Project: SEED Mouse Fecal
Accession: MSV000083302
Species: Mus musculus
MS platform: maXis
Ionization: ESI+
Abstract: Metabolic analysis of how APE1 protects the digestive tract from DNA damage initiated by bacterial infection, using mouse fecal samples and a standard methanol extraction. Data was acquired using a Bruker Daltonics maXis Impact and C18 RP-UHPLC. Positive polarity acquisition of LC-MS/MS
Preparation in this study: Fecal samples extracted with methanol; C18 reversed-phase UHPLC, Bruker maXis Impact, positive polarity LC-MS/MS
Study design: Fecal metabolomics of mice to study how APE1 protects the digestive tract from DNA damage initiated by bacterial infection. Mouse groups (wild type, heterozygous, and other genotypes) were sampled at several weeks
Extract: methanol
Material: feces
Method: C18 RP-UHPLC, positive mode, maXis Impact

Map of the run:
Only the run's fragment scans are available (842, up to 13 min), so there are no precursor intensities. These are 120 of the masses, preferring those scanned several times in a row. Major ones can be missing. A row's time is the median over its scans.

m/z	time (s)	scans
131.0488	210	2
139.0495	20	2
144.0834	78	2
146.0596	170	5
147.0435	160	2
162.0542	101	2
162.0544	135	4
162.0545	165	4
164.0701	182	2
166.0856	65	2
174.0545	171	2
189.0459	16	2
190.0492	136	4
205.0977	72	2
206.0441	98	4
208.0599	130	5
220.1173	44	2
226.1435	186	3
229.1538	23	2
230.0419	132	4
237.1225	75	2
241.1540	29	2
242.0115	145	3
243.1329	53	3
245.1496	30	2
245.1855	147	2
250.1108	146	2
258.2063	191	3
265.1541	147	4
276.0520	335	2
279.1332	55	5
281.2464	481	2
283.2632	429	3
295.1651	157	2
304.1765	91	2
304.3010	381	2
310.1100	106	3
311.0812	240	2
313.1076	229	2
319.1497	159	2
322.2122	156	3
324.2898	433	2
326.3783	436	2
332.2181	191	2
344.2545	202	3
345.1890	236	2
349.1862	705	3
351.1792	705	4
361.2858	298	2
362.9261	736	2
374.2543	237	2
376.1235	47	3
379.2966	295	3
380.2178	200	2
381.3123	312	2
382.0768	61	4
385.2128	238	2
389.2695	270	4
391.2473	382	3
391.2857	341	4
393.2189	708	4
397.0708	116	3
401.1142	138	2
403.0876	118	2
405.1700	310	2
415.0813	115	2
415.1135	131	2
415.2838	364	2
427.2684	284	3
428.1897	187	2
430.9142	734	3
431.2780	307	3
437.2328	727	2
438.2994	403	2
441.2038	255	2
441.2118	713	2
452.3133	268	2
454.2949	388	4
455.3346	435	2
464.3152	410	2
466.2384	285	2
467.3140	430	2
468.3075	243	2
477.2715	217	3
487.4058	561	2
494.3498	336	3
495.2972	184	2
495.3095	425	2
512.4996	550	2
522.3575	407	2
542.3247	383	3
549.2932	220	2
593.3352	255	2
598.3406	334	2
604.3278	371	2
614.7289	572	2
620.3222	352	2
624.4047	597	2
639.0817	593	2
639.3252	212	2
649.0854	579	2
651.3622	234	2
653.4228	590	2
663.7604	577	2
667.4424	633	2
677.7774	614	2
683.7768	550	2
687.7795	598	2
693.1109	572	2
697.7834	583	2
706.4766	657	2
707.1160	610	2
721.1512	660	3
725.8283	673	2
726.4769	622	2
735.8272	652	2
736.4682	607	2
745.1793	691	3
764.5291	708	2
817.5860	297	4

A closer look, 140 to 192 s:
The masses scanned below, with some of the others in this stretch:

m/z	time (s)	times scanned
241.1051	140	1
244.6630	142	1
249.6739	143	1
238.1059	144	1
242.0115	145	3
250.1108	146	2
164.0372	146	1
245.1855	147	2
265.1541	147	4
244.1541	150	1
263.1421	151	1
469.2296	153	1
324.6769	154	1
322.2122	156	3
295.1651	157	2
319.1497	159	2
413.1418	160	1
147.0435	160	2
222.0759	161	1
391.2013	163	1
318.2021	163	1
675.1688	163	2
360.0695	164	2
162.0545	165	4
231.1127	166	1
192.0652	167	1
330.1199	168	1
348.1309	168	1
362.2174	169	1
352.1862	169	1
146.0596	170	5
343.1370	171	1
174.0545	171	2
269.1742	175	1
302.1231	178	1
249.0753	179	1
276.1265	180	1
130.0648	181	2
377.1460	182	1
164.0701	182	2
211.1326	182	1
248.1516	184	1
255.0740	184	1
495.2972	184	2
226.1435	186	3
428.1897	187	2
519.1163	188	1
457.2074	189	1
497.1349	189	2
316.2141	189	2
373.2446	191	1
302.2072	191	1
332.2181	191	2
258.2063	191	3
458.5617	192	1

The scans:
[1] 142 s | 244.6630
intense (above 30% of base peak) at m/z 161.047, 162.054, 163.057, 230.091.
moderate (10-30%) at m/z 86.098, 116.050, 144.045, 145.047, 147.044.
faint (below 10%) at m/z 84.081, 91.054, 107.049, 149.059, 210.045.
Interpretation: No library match. No confident formula.

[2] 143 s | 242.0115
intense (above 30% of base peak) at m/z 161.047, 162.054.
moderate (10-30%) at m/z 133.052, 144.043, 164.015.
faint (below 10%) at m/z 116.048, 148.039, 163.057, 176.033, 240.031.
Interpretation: Ion C9H8NO5S+, likely [M+H]+ of C9H7NO5S; structure open. (p = 0.95).
Ranked candidates for C9H7NO5S [M+H]+:
24% (2-oxo-1H-quinolin-8-yl) hydrogen sulfate, O=c1ccc2cccc(OS(=O)(=O)O)c2[nH]1
10% (8-hydroxyquinolin-5-yl) hydrogen sulfate, O=S(=O)(O)Oc1ccc(O)c2ncccc12
3% 2,8-Quinolinediol 2-sulfate, O=S(=O)(O)Oc1ccc2cccc(O)c2n1
63% not listed

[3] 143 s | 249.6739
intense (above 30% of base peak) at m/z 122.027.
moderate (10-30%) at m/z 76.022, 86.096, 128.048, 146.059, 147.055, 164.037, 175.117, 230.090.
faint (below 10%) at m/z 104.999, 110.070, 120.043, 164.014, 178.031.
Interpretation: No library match. No confident formula.

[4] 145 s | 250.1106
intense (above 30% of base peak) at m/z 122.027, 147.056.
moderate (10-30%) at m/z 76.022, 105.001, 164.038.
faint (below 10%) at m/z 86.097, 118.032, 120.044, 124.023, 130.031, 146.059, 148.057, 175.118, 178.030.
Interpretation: Best ion formula, uncertain: C10H20NO4S+. (p = 0.66). Class: Carboxylic acids and derivatives.
Ranked candidates for C10H19NO4S [M+H]+:
14% CCCCC(O)CC(=O)NC(CS)C(=O)O (in silico)
5% N-acetylfelinine*, CC(=O)NC(CSC(C)(C)CCO)C(=O)O
81% not listed

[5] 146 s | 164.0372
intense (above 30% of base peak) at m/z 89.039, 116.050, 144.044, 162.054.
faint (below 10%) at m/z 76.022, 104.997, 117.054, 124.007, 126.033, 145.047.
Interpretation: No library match. No confident formula. Fragments with one fitting formula: 89.039 C7H5+.

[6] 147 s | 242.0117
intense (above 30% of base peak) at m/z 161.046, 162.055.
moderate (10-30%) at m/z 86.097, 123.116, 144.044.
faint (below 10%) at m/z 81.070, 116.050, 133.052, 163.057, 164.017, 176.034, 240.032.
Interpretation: Ion C9H8NO5S+, likely [M+H]+ of C9H7NO5S; structure open. (p = 0.94).
Ranked candidates for C9H7NO5S [M+H]+:
24% (2-oxo-1H-quinolin-8-yl) hydrogen sulfate, O=c1ccc2cccc(OS(=O)(=O)O)c2[nH]1
10% (8-hydroxyquinolin-5-yl) hydrogen sulfate, O=S(=O)(O)Oc1ccc(O)c2ncccc12
3% 2,8-Quinolinediol 2-sulfate, O=S(=O)(O)Oc1ccc2cccc(O)c2n1
63% not listed

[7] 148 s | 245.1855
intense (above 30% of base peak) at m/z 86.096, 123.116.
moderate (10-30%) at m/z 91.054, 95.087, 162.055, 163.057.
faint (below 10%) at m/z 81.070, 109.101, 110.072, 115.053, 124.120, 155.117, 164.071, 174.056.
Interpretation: Best ion formula, uncertain: C12H25N2O3+. (p = 0.66)

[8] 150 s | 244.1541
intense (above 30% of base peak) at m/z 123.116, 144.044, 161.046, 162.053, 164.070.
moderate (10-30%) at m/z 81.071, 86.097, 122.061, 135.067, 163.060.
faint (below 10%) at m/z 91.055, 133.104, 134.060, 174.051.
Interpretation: Best ion formula, uncertain: C12H22NO4+. (p = 0.59)

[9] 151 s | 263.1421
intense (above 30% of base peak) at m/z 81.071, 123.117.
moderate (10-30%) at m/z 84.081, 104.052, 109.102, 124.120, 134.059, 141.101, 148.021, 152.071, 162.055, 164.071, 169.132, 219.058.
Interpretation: Ion C11H23N2O3S+, likely [M+H]+ of C11H22N2O3S; structure open. (p = 0.90). Class: Carboxylic acids and derivatives. A better scan would help confirm this.
Ranked candidates for C11H22N2O3S [M+H]+:
29% methionylisoleucine, CCC(C)C(NC(=O)C(N)CCSC)C(=O)O
3% Met-Leu, CSCCC(N)C(=O)NC(CC(C)C)C(=O)O
68% not listed

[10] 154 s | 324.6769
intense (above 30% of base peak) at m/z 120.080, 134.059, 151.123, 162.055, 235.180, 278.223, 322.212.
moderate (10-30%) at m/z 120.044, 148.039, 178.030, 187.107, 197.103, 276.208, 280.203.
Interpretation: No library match. No confident formula.

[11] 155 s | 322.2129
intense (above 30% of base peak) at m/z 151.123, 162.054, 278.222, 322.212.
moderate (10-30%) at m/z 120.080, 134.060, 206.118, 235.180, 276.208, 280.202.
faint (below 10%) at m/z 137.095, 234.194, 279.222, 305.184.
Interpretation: The ion is C17H28N3O3+. (p = 0.93)

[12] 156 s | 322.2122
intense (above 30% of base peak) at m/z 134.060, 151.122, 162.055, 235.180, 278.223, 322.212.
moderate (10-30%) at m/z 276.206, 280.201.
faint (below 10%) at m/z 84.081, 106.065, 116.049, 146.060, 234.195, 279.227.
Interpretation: The ion is C17H28N3O3+. (p = 0.93)

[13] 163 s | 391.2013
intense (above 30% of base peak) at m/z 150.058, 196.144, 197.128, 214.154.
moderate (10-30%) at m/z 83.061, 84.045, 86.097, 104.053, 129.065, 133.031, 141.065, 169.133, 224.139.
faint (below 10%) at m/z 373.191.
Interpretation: [M+H]+ of C16H30N4O5S; a weak lead is Gln-Leu-Met, CSCCC(NC(=O)C(CC(C)C)NC(=O)C(N)CCC(N)=O)C(=O)O or something close to it. (p = 0.52). Class: Polypeptides.
Ranked candidates for C16H30N4O5S [M+H]+:
17% Gln-Leu-Met, CSCCC(NC(=O)C(CC(C)C)NC(=O)C(N)CCC(N)=O)C(=O)O
14% Gln-Ile-Met, CCC(C)C(NC(=O)C(N)CCC(N)=O)C(=O)NC(CCSC)C(=O)O
69% not listed

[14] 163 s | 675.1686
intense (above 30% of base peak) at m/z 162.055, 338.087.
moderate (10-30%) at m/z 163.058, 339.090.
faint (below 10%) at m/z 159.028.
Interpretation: Best ion formula, uncertain: C30H31N2O16+. (p = 0.67)

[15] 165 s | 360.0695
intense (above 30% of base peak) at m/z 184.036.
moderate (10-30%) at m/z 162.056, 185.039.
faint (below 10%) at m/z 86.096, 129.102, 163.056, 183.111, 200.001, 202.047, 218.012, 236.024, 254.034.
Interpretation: Ion C15H15NNaO8+, likely [M+Na]+ of C15H15NO8; structure open. Another ion of the same compound would help confirm this. (p = 0.81)

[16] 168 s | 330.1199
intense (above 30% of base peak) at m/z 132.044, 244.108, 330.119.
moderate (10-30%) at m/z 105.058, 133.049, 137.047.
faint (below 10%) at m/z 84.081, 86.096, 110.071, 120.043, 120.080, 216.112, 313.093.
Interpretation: Best ion formula, uncertain: C15H16N5O4+. A better scan would help confirm this. (p = 0.73)

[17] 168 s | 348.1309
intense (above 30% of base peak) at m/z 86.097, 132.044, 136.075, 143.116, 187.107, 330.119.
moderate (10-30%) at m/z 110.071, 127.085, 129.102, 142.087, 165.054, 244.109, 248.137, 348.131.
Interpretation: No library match. No confident formula. Mass differences fit H2O to 330.119. Fragments with one fitting formula: 86.097 C5H12N+. Possible markers: 86.097 (leucine or isoleucine immonium).

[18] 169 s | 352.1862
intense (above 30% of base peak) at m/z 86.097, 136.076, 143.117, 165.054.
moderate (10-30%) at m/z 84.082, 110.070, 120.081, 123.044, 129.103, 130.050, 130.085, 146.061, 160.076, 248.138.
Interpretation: Ion C17H26N3O5+, likely [M+H]+ of C17H25N3O5; structure open. (p = 0.71).
Ranked candidates for C17H25N3O5 [M+H]+:
34% Gly-Leu-Tyr, CC(C)CC(NC(=O)CN)C(=O)NC(Cc1ccc(O)cc1)C(=O)O
11% Leu-Gly-Tyr, CC(C)CC(N)C(=O)NCC(=O)NC(Cc1ccc(O)cc1)C(=O)O
7% Gly-Ile-Tyr, CCC(C)C(NC(=O)CN)C(=O)NC(Cc1ccc(O)cc1)C(=O)O
4% Ile-Gly-Tyr, CCC(C)C(N)C(=O)NCC(=O)NC(Cc1ccc(O)cc1)C(=O)O
44% not listed

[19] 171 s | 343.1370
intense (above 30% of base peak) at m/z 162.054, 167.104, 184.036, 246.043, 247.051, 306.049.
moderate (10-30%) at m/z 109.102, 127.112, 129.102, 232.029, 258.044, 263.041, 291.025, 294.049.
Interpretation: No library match. No confident formula. Mass differences fit C6H8O6 to 167.104. Fragments with one fitting formula: 109.102 C8H13+.

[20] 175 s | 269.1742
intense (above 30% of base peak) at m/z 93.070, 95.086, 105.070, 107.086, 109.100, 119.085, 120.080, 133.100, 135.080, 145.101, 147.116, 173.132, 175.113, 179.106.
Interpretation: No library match. No confident formula. Fragments with one fitting formula: 119.085 C9H11+, 107.086 C8H11+, 105.070 C8H9+, 95.086 C7H11+, 93.070 C7H9+.

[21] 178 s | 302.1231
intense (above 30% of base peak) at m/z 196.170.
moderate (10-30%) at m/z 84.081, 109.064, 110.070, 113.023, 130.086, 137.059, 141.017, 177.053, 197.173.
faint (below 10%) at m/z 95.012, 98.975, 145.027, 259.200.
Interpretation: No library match. No confident formula. Fragments with one fitting formula: 113.023 C5H5O3+, 84.081 C5H10N+. Possible markers: 84.081 (lysine or pipecolate immonium).

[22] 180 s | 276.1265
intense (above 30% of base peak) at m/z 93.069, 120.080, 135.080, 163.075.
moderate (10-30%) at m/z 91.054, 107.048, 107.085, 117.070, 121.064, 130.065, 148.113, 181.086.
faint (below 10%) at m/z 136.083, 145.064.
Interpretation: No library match. Formula candidates: C12H22NO4S+, score 0.77. If right, neutral C12H21NO4S, [M+H]+. Fragments with one fitting formula: 148.113 C10H14N+, 117.070 C9H9+, 91.054 C7H7+. Possible markers: 91.054 (benzyl or tropylium).

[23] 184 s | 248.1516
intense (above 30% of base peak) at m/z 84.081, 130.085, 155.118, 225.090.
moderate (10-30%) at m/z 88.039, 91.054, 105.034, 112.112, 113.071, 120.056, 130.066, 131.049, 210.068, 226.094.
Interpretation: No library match. No confident formula. Fragments with one fitting formula: 113.071 C5H9N2O+, 112.112 C7H14N+, 84.081 C5H10N+. Possible markers: 84.081 (lysine or pipecolate immonium).

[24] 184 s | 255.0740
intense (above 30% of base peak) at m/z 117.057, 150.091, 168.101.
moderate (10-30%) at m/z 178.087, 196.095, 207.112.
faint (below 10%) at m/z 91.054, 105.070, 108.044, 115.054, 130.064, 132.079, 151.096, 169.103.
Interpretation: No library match. No confident formula. Fragments with one fitting formula: 115.054 C9H7+, 105.070 C8H9+.

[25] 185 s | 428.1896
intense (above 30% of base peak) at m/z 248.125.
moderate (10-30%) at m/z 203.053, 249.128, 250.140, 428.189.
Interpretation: Ion C18H31NNaO9+, likely [M+Na]+ of C18H31NO9; structure open. (p = 0.88)

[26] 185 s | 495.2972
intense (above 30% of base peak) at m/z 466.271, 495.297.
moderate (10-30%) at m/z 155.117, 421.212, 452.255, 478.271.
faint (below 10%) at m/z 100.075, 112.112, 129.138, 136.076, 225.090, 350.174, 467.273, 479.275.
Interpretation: Ion C28H39N4O4+, likely [M+H]+ of C28H38N4O4; structure open. (p = 0.75). Class: Macrolactams.
Ranked candidates for C28H38N4O4 [M+H]+:
17% O=C1CC2NCCCNCCCCN(CCCN1)C(=O)CCc1ccc(O)c(c1)Oc1ccc2cc1 (in silico)
83% not listed

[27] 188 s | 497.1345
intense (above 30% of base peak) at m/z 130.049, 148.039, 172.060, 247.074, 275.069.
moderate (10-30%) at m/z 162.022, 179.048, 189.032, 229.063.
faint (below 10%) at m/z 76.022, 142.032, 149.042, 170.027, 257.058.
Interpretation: Ion C20H25N4O9S+, likely [M+H]+ of C20H24N4O9S; structure open. (p = 0.81). Class: Carboxylic acids and derivatives.
Ranked candidates for C20H24N4O9S [M+H]+:
10% CC(=O)NC(CCC(=O)NC(CSC(=O)c1ccccc1NC=O)C(=O)NCC(=O)O)C(=O)O (in silico)
90% not listed

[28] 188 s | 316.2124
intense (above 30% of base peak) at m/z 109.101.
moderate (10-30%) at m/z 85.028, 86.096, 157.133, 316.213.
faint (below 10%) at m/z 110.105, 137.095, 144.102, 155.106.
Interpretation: Tentatively the lipid CAR 9:1;O (C16H29NO5, [M+H]+). (p = 0.54)

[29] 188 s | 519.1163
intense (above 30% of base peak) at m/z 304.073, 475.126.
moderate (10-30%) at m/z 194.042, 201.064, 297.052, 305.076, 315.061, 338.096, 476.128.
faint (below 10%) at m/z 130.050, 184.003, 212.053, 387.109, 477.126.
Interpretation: Comes out with scan 27, and together they fit one molecule, C20H24N4O9S, as [M+H]+ there and [M+Na]+ here. That would make the ion C20H24N4NaO9S+.

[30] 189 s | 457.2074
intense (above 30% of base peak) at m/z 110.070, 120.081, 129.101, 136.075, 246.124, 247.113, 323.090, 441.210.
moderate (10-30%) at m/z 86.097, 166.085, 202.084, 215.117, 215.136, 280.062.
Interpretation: [M+H]+ of C23H28N4O6; probably Gln-Tyr-Phe, NC(=O)CCC(N)C(=O)NC(Cc1ccc(O)cc1)C(=O)NC(Cc1ccccc1)C(=O)O or a near isomer. (p = 0.71) Class: Polypeptides. A better scan would help confirm this.

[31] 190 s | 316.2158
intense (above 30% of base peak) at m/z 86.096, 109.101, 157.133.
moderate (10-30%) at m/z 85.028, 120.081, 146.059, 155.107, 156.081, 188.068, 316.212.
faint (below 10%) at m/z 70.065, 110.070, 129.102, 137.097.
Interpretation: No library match. No confident formula. Fragments with one fitting formula: 109.101 C8H13+, 86.096 C5H12N+, 85.028 C4H5O2+, 70.065 C4H8N+. Possible markers: 86.096 (leucine or isoleucine immonium).

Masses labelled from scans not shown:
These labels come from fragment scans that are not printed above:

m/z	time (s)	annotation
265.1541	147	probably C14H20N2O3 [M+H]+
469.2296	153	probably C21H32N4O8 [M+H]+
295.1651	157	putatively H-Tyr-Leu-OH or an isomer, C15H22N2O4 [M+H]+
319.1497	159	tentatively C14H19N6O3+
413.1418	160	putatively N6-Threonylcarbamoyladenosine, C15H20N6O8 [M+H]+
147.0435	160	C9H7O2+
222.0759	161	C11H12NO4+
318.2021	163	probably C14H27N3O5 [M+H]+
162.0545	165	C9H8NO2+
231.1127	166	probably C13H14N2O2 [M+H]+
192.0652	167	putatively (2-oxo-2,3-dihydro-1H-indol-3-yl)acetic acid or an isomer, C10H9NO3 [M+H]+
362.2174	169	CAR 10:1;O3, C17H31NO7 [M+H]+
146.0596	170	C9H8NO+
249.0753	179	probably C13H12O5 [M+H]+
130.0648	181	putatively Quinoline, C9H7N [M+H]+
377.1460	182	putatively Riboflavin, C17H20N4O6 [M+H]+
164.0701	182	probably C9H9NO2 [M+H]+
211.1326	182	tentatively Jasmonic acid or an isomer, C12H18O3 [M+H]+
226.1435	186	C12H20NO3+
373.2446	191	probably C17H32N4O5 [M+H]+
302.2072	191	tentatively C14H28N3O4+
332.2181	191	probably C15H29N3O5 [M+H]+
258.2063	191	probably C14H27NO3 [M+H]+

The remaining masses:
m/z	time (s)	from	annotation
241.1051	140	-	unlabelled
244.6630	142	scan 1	unlabelled
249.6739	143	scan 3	unlabelled
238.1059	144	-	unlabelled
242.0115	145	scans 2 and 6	probably C9H7NO5S [M+H]+
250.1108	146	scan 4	tentatively C10H20NO4S+
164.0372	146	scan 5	unlabelled
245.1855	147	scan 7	tentatively C12H25N2O3+
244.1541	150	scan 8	tentatively C12H22NO4+
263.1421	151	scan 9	probably C11H22N2O3S [M+H]+
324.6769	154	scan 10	unlabelled
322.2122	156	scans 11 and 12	C17H28N3O3+
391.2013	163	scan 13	tentatively Gln-Leu-Met or an isomer, C16H30N4O5S [M+H]+
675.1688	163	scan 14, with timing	probably [2M+H]+ of the molecule that gives 360.0695 (C15H15NO8)
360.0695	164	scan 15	probably C15H15NO8 [M+Na]+
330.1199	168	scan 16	tentatively C15H16N5O4+
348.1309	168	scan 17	unlabelled
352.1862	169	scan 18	probably C17H25N3O5 [M+H]+
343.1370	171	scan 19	unlabelled
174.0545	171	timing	probably [M+H-H2O]+ of the molecule that gives 192.0652 (putatively (2-oxo-2,3-dihydro-1H-indol-3-yl)acetic acid or an isomer)
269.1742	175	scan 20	unlabelled
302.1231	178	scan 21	unlabelled
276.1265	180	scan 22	unlabelled
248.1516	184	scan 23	unlabelled
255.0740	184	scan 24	unlabelled
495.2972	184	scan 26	probably C28H38N4O4 [M+H]+
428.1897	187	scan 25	probably C18H31NO9 [M+Na]+
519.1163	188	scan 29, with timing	probably [M+Na]+ of the molecule that gives 497.1349 (C20H24N4O9S)
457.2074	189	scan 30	likely Gln-Tyr-Phe or an isomer, C23H28N4O6 [M+H]+
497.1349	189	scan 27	probably C20H24N4O9S [M+H]+
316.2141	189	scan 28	tentatively CAR 9:1;O, C16H29NO5 [M+H]+
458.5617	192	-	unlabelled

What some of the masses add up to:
- At 164 s, 2 masses probably come from one molecule, C15H15NO8: 360.0695 [M+Na]+ and 675.1688 [2M+H]+.
- At 167 s, 2 masses probably come from one molecule, putatively (2-oxo-2,3-dihydro-1H-indol-3-yl)acetic acid or an isomer (C10H9NO3): 192.0652 [M+H]+ and 174.0545 [M+H-H2O]+.
- At 189 s, 2 masses probably come from one molecule, C20H24N4O9S: 497.1349 [M+H]+ and 519.1163 [M+Na]+.